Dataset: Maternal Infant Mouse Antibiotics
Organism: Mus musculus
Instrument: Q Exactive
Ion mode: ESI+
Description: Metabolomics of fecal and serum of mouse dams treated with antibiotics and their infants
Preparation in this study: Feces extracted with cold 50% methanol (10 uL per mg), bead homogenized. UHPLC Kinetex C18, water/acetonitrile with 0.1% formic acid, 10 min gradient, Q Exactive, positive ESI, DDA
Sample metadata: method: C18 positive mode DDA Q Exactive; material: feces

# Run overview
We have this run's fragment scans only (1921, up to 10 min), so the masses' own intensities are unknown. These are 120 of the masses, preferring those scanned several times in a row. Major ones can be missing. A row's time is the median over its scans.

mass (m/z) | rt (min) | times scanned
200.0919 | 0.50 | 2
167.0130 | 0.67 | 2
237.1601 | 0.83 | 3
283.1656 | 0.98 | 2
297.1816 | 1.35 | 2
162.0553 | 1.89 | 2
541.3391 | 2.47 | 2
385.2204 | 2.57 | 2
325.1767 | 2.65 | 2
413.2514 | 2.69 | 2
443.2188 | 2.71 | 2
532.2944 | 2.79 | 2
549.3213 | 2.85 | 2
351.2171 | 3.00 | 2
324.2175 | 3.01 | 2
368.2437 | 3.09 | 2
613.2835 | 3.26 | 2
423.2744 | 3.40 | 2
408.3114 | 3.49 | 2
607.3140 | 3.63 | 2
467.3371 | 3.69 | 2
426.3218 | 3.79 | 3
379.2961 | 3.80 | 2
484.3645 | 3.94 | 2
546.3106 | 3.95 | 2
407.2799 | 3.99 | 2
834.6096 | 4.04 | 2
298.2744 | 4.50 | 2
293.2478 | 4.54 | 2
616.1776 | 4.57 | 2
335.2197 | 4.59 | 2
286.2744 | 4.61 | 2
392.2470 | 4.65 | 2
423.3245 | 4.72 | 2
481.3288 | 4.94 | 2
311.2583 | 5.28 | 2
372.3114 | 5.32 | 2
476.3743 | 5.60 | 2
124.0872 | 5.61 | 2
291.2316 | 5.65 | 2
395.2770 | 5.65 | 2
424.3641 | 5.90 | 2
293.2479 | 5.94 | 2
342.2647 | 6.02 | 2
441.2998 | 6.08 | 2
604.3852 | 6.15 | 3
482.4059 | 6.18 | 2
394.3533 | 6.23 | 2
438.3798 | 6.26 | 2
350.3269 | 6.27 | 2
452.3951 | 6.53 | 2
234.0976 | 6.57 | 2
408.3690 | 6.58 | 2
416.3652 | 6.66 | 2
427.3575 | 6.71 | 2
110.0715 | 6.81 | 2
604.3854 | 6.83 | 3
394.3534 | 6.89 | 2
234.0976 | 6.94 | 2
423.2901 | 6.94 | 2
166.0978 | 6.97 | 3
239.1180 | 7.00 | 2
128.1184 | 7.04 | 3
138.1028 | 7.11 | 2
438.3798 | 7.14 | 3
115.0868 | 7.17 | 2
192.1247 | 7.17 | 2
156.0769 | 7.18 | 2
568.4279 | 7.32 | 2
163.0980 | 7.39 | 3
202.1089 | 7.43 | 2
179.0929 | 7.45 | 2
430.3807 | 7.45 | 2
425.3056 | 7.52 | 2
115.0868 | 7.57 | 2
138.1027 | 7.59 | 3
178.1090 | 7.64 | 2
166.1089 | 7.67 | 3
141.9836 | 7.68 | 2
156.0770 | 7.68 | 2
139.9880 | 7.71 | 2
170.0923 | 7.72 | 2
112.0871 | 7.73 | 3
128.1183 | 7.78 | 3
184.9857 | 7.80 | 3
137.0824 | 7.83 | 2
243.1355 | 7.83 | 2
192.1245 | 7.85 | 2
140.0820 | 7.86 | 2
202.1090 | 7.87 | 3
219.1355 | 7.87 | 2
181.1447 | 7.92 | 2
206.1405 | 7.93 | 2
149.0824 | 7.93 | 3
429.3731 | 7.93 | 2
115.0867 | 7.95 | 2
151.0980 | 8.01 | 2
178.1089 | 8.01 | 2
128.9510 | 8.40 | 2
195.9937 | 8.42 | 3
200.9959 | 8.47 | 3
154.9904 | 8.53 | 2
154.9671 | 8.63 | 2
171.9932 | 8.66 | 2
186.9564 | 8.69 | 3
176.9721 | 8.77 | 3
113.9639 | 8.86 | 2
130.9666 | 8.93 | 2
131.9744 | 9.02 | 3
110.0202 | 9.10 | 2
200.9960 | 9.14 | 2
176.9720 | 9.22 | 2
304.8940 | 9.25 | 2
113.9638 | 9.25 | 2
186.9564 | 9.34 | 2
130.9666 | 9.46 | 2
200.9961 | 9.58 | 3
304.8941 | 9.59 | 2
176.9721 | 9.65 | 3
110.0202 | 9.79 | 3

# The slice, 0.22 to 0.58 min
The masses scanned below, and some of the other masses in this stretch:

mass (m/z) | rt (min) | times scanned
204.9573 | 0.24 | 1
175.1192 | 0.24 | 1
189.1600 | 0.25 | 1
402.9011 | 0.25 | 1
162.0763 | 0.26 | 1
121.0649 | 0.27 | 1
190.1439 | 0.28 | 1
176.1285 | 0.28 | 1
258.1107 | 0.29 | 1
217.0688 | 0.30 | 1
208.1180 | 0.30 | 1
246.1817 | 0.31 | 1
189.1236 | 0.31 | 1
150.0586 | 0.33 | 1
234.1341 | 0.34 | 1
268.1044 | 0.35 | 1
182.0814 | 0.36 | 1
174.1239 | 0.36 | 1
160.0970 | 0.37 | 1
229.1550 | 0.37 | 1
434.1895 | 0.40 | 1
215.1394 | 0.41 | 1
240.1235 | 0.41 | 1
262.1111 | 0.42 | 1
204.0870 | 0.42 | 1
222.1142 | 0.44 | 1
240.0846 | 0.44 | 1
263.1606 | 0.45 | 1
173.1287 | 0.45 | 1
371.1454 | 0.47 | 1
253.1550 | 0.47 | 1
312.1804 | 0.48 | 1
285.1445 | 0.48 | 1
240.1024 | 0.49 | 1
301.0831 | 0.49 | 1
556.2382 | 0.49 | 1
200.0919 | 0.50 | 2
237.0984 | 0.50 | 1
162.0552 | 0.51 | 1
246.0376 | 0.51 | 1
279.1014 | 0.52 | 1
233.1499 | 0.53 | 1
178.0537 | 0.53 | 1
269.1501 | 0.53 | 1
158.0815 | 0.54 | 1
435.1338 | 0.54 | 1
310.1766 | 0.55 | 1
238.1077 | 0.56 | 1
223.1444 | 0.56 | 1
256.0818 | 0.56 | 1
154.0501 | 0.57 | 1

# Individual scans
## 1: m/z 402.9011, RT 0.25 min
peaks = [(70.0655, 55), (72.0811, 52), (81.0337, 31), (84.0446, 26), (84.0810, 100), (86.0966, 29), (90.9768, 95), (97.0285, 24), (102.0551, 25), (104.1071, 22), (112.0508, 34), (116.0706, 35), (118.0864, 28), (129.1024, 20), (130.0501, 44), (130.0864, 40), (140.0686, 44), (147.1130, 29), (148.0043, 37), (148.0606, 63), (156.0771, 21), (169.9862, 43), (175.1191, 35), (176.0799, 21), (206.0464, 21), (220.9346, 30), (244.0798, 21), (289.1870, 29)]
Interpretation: Reads as inorganic or metal-containing ion. This scan alone may not settle the call. (p = 0.61)

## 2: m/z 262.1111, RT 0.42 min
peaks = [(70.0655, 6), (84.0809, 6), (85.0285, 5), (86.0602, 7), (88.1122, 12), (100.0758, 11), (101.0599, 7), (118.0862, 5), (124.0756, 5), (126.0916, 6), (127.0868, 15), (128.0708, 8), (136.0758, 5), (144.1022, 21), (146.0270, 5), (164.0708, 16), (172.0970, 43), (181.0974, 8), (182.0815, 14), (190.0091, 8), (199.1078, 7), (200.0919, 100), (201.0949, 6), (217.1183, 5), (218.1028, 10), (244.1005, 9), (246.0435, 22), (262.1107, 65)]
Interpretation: Best ion formula, uncertain: C11H20NO4S+. The call may need more than this one scan. (p = 0.61).
Annotated peaks: 70.0655: C4H8N+; 84.0809: C5H10N+; 85.0285: C4H5O2+; 86.0602: C4H8NO+; 88.1122: C5H14N+; 100.0758: C5H10NO+; 101.0599: C5H9O2+; 118.0862: C5H12NO2+; 124.0756: C7H10NO+; 126.0916: C7H12NO+; 128.0708: C6H10NO2+; 136.0758: C8H10NO+; 144.1022: C7H14NO2+; 146.0270: C5H8NO2S+; 164.0708: C9H10NO2+; 172.0970: C8H14NO3+ (loss of C3H6OS); 182.0815: C9H12NO3+; 200.0919: C9H14NO4+ (loss of C2H6S); 244.1005: C11H18NO3S+ (loss of H2O); 262.1107: C11H20NO4S+ precursor

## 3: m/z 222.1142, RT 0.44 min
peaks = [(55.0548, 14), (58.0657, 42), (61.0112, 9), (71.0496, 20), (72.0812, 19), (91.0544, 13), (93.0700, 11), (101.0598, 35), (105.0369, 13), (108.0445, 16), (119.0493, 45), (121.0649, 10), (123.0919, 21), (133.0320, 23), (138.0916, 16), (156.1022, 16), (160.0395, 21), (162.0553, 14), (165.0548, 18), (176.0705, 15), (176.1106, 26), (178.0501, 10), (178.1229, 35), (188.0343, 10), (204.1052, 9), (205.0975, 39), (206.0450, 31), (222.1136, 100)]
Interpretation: Small ions: 156.1022 C8H14NO2+, 138.0916 C8H12NO+, 121.0649 C8H9O+, 108.0445 C6H6NO+, 101.0598 C5H9O2+, 93.0700 C7H9+, 91.0544 C7H7+, 72.0812 C4H10N+, 71.0496 C4H7O+, 58.0657 C3H8N+.

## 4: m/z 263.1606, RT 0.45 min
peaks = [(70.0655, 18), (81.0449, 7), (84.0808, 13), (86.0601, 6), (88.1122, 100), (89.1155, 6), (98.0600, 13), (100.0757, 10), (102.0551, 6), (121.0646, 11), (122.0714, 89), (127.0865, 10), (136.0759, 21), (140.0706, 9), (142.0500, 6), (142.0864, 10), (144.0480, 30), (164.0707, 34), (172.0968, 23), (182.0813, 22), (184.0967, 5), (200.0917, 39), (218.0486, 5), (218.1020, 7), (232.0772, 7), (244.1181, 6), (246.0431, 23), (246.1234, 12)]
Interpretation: Best ion formula, uncertain: C11H23N2O5+. Another ion of the same compound would help confirm this. (p = 0.53).
Annotated peaks: 70.0655: C4H8N+; 81.0449: C4H5N2+; 84.0808: C5H10N+; 86.0601: C4H8NO+; 88.1122: C5H14N+; 98.0600: C5H8NO+; 100.0757: C5H10NO+; 102.0551: C4H8NO2+; 121.0646: C8H9O+; 127.0865: C6H11N2O+; 136.0759: C8H10NO+; 140.0706: C7H10NO2+; 142.0500: C6H8NO3+; 142.0864: C7H12NO2+; 164.0707: C9H10NO2+; 172.0968: C8H14NO3+ (loss of C3H9NO2); 182.0813: C9H12NO3+; 184.0967: C9H14NO3+; 200.0917: C9H14NO4+; 218.1020: C9H16NO5+ (loss of C2H7N)

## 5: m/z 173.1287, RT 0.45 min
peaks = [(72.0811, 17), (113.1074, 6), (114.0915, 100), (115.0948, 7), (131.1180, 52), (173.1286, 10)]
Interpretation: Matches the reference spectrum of N-(4-acetamidobutyl)acetamide. Formula C8H16N2O2, ion [M+H]+, structure CC(=O)NCCCCNC(C)=O. A positional isomer or stereoisomer could give the same spectrum. Compound class: Organic acids and derivatives > Carboxylic acids and derivatives.
Annotated peaks: 72.0811: C4H10N+; 113.1074: C6H13N2+ (loss of C2H4O2); 114.0915: C6H12NO+ (*CCCCNC(C)=O); 131.1180: C6H15N2O+ (loss of C2H2O); 173.1286: C8H17N2O2+ precursor

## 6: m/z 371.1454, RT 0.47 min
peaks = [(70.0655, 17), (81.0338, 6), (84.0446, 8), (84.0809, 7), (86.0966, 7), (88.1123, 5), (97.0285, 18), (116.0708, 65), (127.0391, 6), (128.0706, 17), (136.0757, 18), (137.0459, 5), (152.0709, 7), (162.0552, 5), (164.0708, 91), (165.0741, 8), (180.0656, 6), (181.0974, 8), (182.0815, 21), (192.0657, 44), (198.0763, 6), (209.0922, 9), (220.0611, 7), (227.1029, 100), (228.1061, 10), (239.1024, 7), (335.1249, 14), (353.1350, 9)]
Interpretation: Best ion formula, uncertain: C16H23N2O8+. (p = 0.50).
Annotated peaks: 70.0655: C4H8N+; 81.0338: C5H5O+; 84.0446: C4H6NO+; 84.0809: C5H10N+; 86.0966: C5H12N+; 88.1123: C5H14N+; 97.0285: C5H5O2+; 116.0708: C5H10NO2+; 127.0391: C6H7O3+; 128.0706: C6H10NO2+; 136.0757: C8H10NO+; 152.0709: C8H10NO2+; 162.0552: C9H8NO2+; 164.0708: C9H10NO2+; 180.0656: C9H10NO3+; 181.0974: C9H13N2O2+; 182.0815: C9H12NO3+; 192.0657: C10H10NO3+; 198.0763: C9H12NO4+; 209.0922: C10H13N2O3+; 220.0611: C11H10NO4+; 227.1029: C10H15N2O4+; 239.1024: C11H15N2O4+; 335.1249: C16H19N2O6+ (loss of 2 H2O); 353.1350: C16H21N2O7+ (loss of H2O)

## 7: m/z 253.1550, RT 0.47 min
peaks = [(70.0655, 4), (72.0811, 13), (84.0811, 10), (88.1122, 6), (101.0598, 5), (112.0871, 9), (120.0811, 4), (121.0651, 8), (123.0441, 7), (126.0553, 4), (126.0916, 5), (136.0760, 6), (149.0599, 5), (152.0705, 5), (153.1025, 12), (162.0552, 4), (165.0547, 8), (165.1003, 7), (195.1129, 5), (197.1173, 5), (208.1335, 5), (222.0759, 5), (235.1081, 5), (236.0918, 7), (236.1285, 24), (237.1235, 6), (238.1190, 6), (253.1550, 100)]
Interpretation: [M+H]+ of C13H20N2O3, probably N-(4-aminobutyl)-3-(3,4-dihydroxyphenyl)propanimidic acid, NCCCCNC(=O)CCc1ccc(O)c(O)c1. (p = 0.72). Class: Phenols. This scan alone may not settle the call.
Structure candidates for C13H20N2O3 [M+H]+, most likely first: N-(4-aminobutyl)-3-(3,4-dihydroxyphenyl)propanimidic acid, NCCCCNC(=O)CCc1ccc(O)c(O)c1 0.72; not listed 0.28
Annotated peaks: 70.0655: C4H8N+; 72.0811: C4H10N+ (*CCCCN); 84.0811: C5H10N+; 88.1122: C5H14N+; 101.0598: C5H9O2+; 120.0811: C8H10N+; 121.0651: C8H9O+; 123.0441: C7H7O2+ (*Cc1ccc(O)c(O)c1); 126.0553: C6H8NO2+; 126.0916: C7H12NO+; 136.0760: C8H10NO+; 149.0599: C9H9O2+; 152.0705: C8H10NO2+; 153.1025: C8H13N2O+; 165.0547: C9H9O3+ (*C(=O)CCc1ccc(O)c(O)c1); 195.1129: C10H15N2O2+ (loss of C3H6O); 197.1173: C11H17O3+ (loss of C2H4N2); 208.1335: C12H18NO2+ (loss of CH3NO); 236.1285: C13H18NO3+ (loss of NH3); 237.1235: C12H17N2O3+ (loss of CH4); 253.1550: C13H21N2O3+ precursor

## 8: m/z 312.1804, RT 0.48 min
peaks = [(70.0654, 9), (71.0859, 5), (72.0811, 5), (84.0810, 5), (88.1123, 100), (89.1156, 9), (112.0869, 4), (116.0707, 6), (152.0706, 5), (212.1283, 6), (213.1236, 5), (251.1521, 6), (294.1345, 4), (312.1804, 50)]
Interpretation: Small ions: 116.0707 C5H10NO2+, 88.1123 C5H14N+, 84.0810 C5H10N+, 72.0811 C4H10N+, 71.0859 C5H11+, 70.0654 C4H8N+. Tentative formulas, best first: C16H26NO5+, score 0.28.

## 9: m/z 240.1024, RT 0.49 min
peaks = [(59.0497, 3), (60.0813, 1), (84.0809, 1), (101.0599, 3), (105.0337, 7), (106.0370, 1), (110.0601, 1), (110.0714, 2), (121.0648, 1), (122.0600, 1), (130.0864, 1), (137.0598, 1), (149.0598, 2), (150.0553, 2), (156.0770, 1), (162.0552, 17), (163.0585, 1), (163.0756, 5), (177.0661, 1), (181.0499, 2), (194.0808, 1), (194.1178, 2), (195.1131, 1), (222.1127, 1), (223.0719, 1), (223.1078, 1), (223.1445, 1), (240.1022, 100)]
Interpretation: Ion C15H14NO2+, likely [M+H]+ of C15H13NO2; structure open. (p = 0.74).
Annotated peaks: 59.0497: C3H7O+; 101.0599: C5H9O2+; 105.0337: C7H5O+; 110.0601: C6H8NO+; 121.0648: C8H9O+; 122.0600: C7H8NO+; 137.0598: C8H9O2+; 149.0598: C9H9O2+ (loss of C6H5N); 150.0553: C8H8NO2+ (loss of C7H6); 162.0552: C9H8NO2+ (loss of C6H6); 163.0756: C10H11O2+ (loss of C5H3N); 240.1022: C15H14NO2+ precursor

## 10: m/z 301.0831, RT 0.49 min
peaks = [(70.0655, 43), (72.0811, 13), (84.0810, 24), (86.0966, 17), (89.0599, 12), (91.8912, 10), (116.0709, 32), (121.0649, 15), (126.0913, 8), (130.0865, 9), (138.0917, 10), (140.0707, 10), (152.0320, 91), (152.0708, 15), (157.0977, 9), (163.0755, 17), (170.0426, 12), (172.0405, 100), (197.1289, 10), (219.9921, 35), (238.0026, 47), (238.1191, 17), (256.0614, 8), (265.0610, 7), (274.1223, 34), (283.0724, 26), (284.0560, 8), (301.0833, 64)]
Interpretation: [M+Na]+ of C10H18N2O5S, probably gamma-Glutamylmethionine, CSCCC(NC(=O)CCC(N)C(=O)O)C(=O)O. (p = 0.74). Class: Carboxylic acids and derivatives. Another ion of the same compound would help confirm this.
Annotated peaks: 70.0655: C4H8N+; 72.0811: C4H10N+; 84.0810: C5H10N+; 86.0966: C5H12N+; 89.0599: C4H9O2+; 116.0709: C5H10NO2+; 121.0649: C8H9O+; 126.0913: C7H12NO+; 130.0865: C6H12NO2+; 138.0917: C8H12NO+; 140.0707: C7H10NO2+; 152.0320: C5H7NNaO3+; 152.0708: C8H10NO2+; 157.0977: C7H13N2O2+; 163.0755: C10H11O2+; 170.0426: C5H9NNaO4+; 172.0405: C5H11NNaO2S+; 197.1289: C10H17N2O2+; 256.0614: C9H15NNaO4S+ (loss of CH3NO); 283.0724: C10H16N2NaO4S+ (loss of H2O); 284.0560: C10H15NNaO5S+ (loss of NH3); 301.0833: C10H18N2NaO5S+ precursor

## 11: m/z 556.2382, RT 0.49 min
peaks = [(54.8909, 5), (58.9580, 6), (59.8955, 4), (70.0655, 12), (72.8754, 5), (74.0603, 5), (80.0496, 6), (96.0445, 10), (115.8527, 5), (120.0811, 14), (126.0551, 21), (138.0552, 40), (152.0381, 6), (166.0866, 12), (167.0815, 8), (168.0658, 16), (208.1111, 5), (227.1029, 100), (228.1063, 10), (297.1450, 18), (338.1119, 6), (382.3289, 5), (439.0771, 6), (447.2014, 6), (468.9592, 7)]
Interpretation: Small ions: 168.0658 C8H10NO3+, 167.0815 C8H11N2O2+, 166.0866 C9H12NO2+, 138.0552 C7H8NO2+, 126.0551 C6H8NO2+, 120.0811 C8H10N+, 96.0445 C5H6NO+, 80.0496 C5H6N+, 70.0655 C4H8N+.

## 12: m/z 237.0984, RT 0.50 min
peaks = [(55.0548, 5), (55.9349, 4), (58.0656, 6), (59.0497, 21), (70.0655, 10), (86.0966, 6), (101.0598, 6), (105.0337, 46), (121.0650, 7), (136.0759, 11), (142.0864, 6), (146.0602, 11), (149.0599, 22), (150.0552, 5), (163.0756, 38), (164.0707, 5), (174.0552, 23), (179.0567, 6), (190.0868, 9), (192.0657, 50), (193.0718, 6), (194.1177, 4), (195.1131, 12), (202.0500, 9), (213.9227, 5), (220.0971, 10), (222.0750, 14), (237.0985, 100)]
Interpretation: Best ion formula, uncertain: C10H13N4O3+. (p = 0.54).
Annotated peaks: 55.0548: C4H7+; 58.0656: C3H8N+; 59.0497: C3H7O+; 70.0655: C4H8N+; 101.0598: C5H9O2+; 105.0337: C7H5O+; 121.0650: C8H9O+; 136.0759: C8H10NO+; 142.0864: C7H12NO2+ (loss of C3HN3O); 146.0602: C9H8NO+ (loss of CH5N3O2); 150.0552: C8H8NO2+ (loss of C2H5N3O); 164.0707: C9H10NO2+ (loss of CH3N3O); 179.0567: C7H7N4O2+ (loss of C3H6O); 222.0750: C9H10N4O3+•; 237.0985: C10H13N4O3+ precursor

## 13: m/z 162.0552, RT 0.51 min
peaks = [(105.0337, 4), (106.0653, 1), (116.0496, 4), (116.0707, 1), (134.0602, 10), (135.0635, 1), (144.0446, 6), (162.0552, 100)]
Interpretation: Ion formula C9H8NO2+; adduct and structure open. (p = 1.00).
Annotated peaks: 105.0337: C7H5O+ (loss of C2H3NO); 106.0653: C7H8N+ (loss of C2O2); 116.0496: C8H6N+ (loss of CH2O2); 134.0602: C8H8NO+ (loss of CO); 144.0446: C9H6NO+ (loss of H2O); 162.0552: C9H8NO2+ precursor

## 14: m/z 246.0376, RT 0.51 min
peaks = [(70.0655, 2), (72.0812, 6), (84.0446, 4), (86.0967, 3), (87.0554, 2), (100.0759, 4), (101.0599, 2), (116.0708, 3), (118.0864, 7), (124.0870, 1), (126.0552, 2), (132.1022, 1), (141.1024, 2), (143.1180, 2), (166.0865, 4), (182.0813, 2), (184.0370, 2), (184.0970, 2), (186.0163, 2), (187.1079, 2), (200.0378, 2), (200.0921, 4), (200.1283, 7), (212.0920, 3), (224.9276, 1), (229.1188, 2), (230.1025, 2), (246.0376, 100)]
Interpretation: Ion formula C10H9NNaO5+; adduct and structure open. Another ion of the same compound would help confirm this.

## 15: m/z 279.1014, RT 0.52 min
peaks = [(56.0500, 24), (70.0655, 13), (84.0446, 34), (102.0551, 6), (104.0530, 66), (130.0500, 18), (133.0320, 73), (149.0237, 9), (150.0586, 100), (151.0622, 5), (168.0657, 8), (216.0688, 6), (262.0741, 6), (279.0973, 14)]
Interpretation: Elutes with scan 10, and the two masses fit one molecule, C10H18N2O5S, as [M+Na]+ there and [M+H]+ here. Putatively gamma-Glutamylmethionine (C10H18N2O5S, [M+H]+): CSCCC(NC(=O)CCC(N)C(=O)O)C(=O)O. Class: Organic acids and derivatives / Carboxylic acids and derivatives.
Annotated peaks: 56.0500: C3H6N+; 84.0446: C4H6NO+; 102.0551: C4H8NO2+ (*CCC(N)C(=O)O); 104.0530: C4H10NS+; 130.0500: C5H8NO3+ (*C(=O)CCC(N)C(=O)O); 133.0320: C5H9O2S+ (*C(CCSC)C(=O)O); 150.0586: C5H12NO2S+ (*NC(CCSC)C(=O)O); 168.0657: C8H10NO3+; 216.0688: C9H14NO3S+ (loss of CH5NO2); 262.0741: C10H16NO5S+ (loss of NH3)

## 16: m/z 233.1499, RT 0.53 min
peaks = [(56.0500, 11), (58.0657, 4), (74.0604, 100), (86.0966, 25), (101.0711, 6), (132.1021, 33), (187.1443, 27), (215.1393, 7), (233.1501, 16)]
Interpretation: Ion formula C10H21N2O4+; adduct and structure open. (p = 1.00). Class: Carboxylic acids and derivatives.
Annotated peaks: 56.0500: C3H6N+; 58.0657: C3H8N+; 74.0604: C3H8NO+; 86.0966: C5H12N+; 101.0711: C4H9N2O+; 132.1021: C6H14NO2+; 187.1443: C9H19N2O2+ (loss of CH2O2); 215.1393: C10H19N2O3+ (loss of H2O); 233.1501: C10H21N2O4+ precursor

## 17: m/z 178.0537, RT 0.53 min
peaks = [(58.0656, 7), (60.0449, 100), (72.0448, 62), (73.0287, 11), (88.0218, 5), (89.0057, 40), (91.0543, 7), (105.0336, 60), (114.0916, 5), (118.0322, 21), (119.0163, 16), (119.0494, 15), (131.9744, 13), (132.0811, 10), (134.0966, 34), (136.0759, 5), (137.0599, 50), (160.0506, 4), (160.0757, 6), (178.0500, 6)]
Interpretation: Ion C6H12NO3S+, likely [M+H]+ of C6H11NO3S; structure open. (p = 0.75).
Structure candidates for C6H11NO3S [M+H]+, most likely first: 3-(acetamidomethylsulfanyl)propanoic acid, CC(=O)NCSCCC(=O)O 0.31; not listed 0.69
Annotated peaks: 58.0656: C3H8N+; 60.0449: C2H6NO+; 72.0448: C3H6NO+; 73.0287: C3H5O2+; 88.0218: C3H6NS+ (loss of C3H6O3); 89.0057: C3H5OS+ (loss of C3H7NO2); 114.0916: C6H12NO+ (loss of O2S); 118.0322: C4H8NOS+ (loss of C2H4O2); 119.0163: C4H7O2S+ (loss of C2H5NO)

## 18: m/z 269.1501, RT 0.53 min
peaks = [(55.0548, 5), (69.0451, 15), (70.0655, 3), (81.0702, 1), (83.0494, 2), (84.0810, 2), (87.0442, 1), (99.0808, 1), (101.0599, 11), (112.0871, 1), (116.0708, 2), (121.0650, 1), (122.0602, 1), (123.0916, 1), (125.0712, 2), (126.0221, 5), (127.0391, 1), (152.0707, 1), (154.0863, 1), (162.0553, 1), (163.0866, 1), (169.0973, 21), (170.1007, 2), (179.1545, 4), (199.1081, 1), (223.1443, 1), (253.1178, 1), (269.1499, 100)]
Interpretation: Ion C13H21N2O4+, likely [M+H]+ of C13H20N2O4; structure open. This scan alone may not settle the call. (p = 0.77).
Structure candidates for C13H20N2O4 [M+H]+, most likely first: CC(C)C(C(=O)O)n1cc[n+](C(C(=O)[O-])C(C)C)c1 0.13; not listed 0.87
Annotated peaks: 55.0548: C4H7+; 69.0451: C3H5N2+; 70.0655: C4H8N+; 81.0702: C6H9+; 83.0494: C5H7O+; 84.0810: C5H10N+; 87.0442: C4H7O2+; 99.0808: C6H11O+; 101.0599: C5H9O2+; 116.0708: C5H10NO2+; 121.0650: C8H9O+; 122.0602: C7H8NO+; 123.0916: C7H11N2+; 125.0712: C6H9N2O+; 127.0391: C6H7O3+; 152.0707: C8H10NO2+; 154.0863: C8H12NO2+; 163.0866: C9H11N2O+; 169.0973: C8H13N2O2+; 179.1545: C11H19N2+ (loss of C2H2O4); 199.1081: C9H15N2O3+ (loss of C4H6O); 223.1443: C12H19N2O2+ (loss of CH2O2); 253.1178: C12H17N2O4+ (loss of CH4); 269.1499: C13H21N2O4+ precursor

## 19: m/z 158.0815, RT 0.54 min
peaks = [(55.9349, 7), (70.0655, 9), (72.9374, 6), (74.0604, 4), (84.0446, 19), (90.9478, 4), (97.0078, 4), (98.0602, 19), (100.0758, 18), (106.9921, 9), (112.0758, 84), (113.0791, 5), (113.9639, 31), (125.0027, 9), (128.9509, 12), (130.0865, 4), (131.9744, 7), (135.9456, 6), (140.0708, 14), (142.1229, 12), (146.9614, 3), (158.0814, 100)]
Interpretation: Ion C7H12NO3+, likely [M+H]+ of C7H11NO3; structure open. (p = 0.85).
Structure candidates for C7H11NO3 [M+H]+, most likely first: 1-ethyl-5-oxopyrrolidine-2-carboxylic acid, CCN1C(=O)CCC1C(=O)O 0.16; N-acetylproline, CC(=O)N1CCCC1C(=O)O 0.03; not listed 0.81
Annotated peaks: 70.0655: C4H8N+ (loss of C3H4O3); 74.0604: C3H8NO+ (loss of C4H4O2); 84.0446: C4H6NO+ (loss of C3H6O2); 98.0602: C5H8NO+ (loss of C2H4O2); 100.0758: C5H10NO+ (loss of C2H2O2); 112.0758: C6H10NO+ (loss of CH2O2); 130.0865: C6H12NO2+ (loss of CO); 140.0708: C7H10NO2+ (loss of H2O); 158.0814: C7H12NO3+ precursor

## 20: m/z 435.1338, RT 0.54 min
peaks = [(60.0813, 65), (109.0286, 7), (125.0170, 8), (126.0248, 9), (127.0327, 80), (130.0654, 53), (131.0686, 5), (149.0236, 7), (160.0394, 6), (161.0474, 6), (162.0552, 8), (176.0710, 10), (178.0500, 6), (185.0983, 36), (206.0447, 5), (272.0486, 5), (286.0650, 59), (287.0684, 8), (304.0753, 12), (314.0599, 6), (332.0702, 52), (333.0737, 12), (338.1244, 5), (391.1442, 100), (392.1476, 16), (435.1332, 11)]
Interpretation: Precursor loses CO2 to 391.1442. Tentative formulas, best first: C19H23N4O6S+, score 0.71. Top candidate: [M+H]+ of C19H22N4O6S. Under C19H23N4O6S+: assigned product ions: 391.1442 C18H23N4O4S+, 332.0702 C15H14N3O4S+, 314.0599 C15H12N3O3S+, 304.0753 C14H14N3O3S+, 286.0650 C14H12N3O2S+, 272.0486 C13H10N3O2S+, 206.0447 C10H8NO4+, 178.0500 C9H8NO3+, 176.0710 C10H10NO2+, 162.0552 C9H8NO2+, 160.0394 C9H6NO2+, 149.0236 C8H5O3+, 130.0654 C9H8N+, 127.0327 C5H7N2S+, 125.0170 C5H5N2S+, 109.0286 C6H5O2+, 60.0813 C3H10N+.

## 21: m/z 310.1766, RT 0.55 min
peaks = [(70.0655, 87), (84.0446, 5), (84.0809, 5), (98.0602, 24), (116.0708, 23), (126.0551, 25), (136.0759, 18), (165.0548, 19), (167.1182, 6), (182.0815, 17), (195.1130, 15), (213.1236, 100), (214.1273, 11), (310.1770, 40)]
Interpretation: [M+H]+ of C15H23N3O4; probably Pro-Pro-Pro, O=C(O)C1CCCN1C(=O)C1CCCN1C(=O)C1CCCN1 or a near isomer. (p = 0.76). Class: Polypeptides.
Annotated peaks: 70.0655: C4H8N+; 84.0446: C4H6NO+; 84.0809: C5H10N+; 98.0602: C5H8NO+; 116.0708: C5H10NO2+; 126.0551: C6H8NO2+; 136.0759: C8H10NO+; 165.0548: C9H9O3+; 167.1182: C9H15N2O+; 182.0815: C9H12NO3+; 195.1130: C10H15N2O2+; 213.1236: C10H17N2O3+ (loss of C5H7NO); 310.1770: C15H24N3O4+ precursor

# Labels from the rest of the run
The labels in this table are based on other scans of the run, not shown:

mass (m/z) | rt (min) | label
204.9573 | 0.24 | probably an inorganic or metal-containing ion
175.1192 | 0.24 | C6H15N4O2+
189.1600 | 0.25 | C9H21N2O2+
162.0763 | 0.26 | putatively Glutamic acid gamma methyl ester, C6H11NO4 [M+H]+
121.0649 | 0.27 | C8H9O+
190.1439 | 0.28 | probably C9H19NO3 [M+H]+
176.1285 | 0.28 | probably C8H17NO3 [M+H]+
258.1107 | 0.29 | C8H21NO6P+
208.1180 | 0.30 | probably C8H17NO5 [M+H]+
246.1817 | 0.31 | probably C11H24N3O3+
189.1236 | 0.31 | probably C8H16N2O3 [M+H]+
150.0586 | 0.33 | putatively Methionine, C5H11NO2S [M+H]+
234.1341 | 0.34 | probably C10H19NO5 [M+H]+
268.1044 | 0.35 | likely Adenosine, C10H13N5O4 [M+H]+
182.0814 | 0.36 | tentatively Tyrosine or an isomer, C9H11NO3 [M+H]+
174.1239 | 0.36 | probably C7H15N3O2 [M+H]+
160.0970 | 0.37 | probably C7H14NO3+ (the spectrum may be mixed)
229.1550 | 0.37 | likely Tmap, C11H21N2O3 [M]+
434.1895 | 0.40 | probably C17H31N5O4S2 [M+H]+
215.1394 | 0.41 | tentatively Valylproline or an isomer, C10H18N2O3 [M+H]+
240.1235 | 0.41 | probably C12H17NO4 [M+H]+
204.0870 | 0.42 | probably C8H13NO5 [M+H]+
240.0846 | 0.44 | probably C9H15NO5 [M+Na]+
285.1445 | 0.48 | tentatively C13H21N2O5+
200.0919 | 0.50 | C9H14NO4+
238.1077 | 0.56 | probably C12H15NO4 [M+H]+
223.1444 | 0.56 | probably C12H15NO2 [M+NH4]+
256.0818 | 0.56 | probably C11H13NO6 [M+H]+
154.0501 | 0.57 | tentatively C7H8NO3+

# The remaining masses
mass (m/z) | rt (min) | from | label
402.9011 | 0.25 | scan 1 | probably an inorganic or metal-containing ion
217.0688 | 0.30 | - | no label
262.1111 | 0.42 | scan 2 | tentatively C11H20NO4S+
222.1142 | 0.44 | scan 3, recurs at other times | no label (perhaps background, or a peak's tail)
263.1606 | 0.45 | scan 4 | tentatively C11H23N2O5+
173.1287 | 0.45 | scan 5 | putatively N-(4-acetamidobutyl)acetamide, C8H16N2O2 [M+H]+
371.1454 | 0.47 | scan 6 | tentatively C16H23N2O8+
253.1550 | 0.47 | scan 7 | likely N-(4-aminobutyl)-3-(3,4-dihydroxyphenyl)propanimidic acid, C13H20N2O3 [M+H]+
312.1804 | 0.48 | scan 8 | no label
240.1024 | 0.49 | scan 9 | probably C15H13NO2 [M+H]+
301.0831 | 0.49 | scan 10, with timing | probably [M+Na]+ of the molecule that gives 279.1014 (putatively gamma-Glutamylmethionine)
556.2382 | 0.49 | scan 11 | no label
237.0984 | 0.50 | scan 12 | tentatively C10H13N4O3+
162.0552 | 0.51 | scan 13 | C9H8NO2+
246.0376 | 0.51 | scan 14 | probably C10H9NNaO5+
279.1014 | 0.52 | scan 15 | putatively gamma-Glutamylmethionine, C10H18N2O5S [M+H]+
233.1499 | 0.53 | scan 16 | C10H21N2O4+
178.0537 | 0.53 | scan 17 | probably C6H11NO3S [M+H]+
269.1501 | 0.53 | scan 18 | probably C13H20N2O4 [M+H]+
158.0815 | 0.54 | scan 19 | probably C7H11NO3 [M+H]+
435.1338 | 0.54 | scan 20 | no label
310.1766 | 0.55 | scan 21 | likely Pro-Pro-Pro or an isomer, C15H23N3O4 [M+H]+

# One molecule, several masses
- At 0.52 min, 2 masses probably come from one molecule, putatively gamma-Glutamylmethionine (C10H18N2O5S): 279.1014 [M+H]+ and 301.0831 [M+Na]+.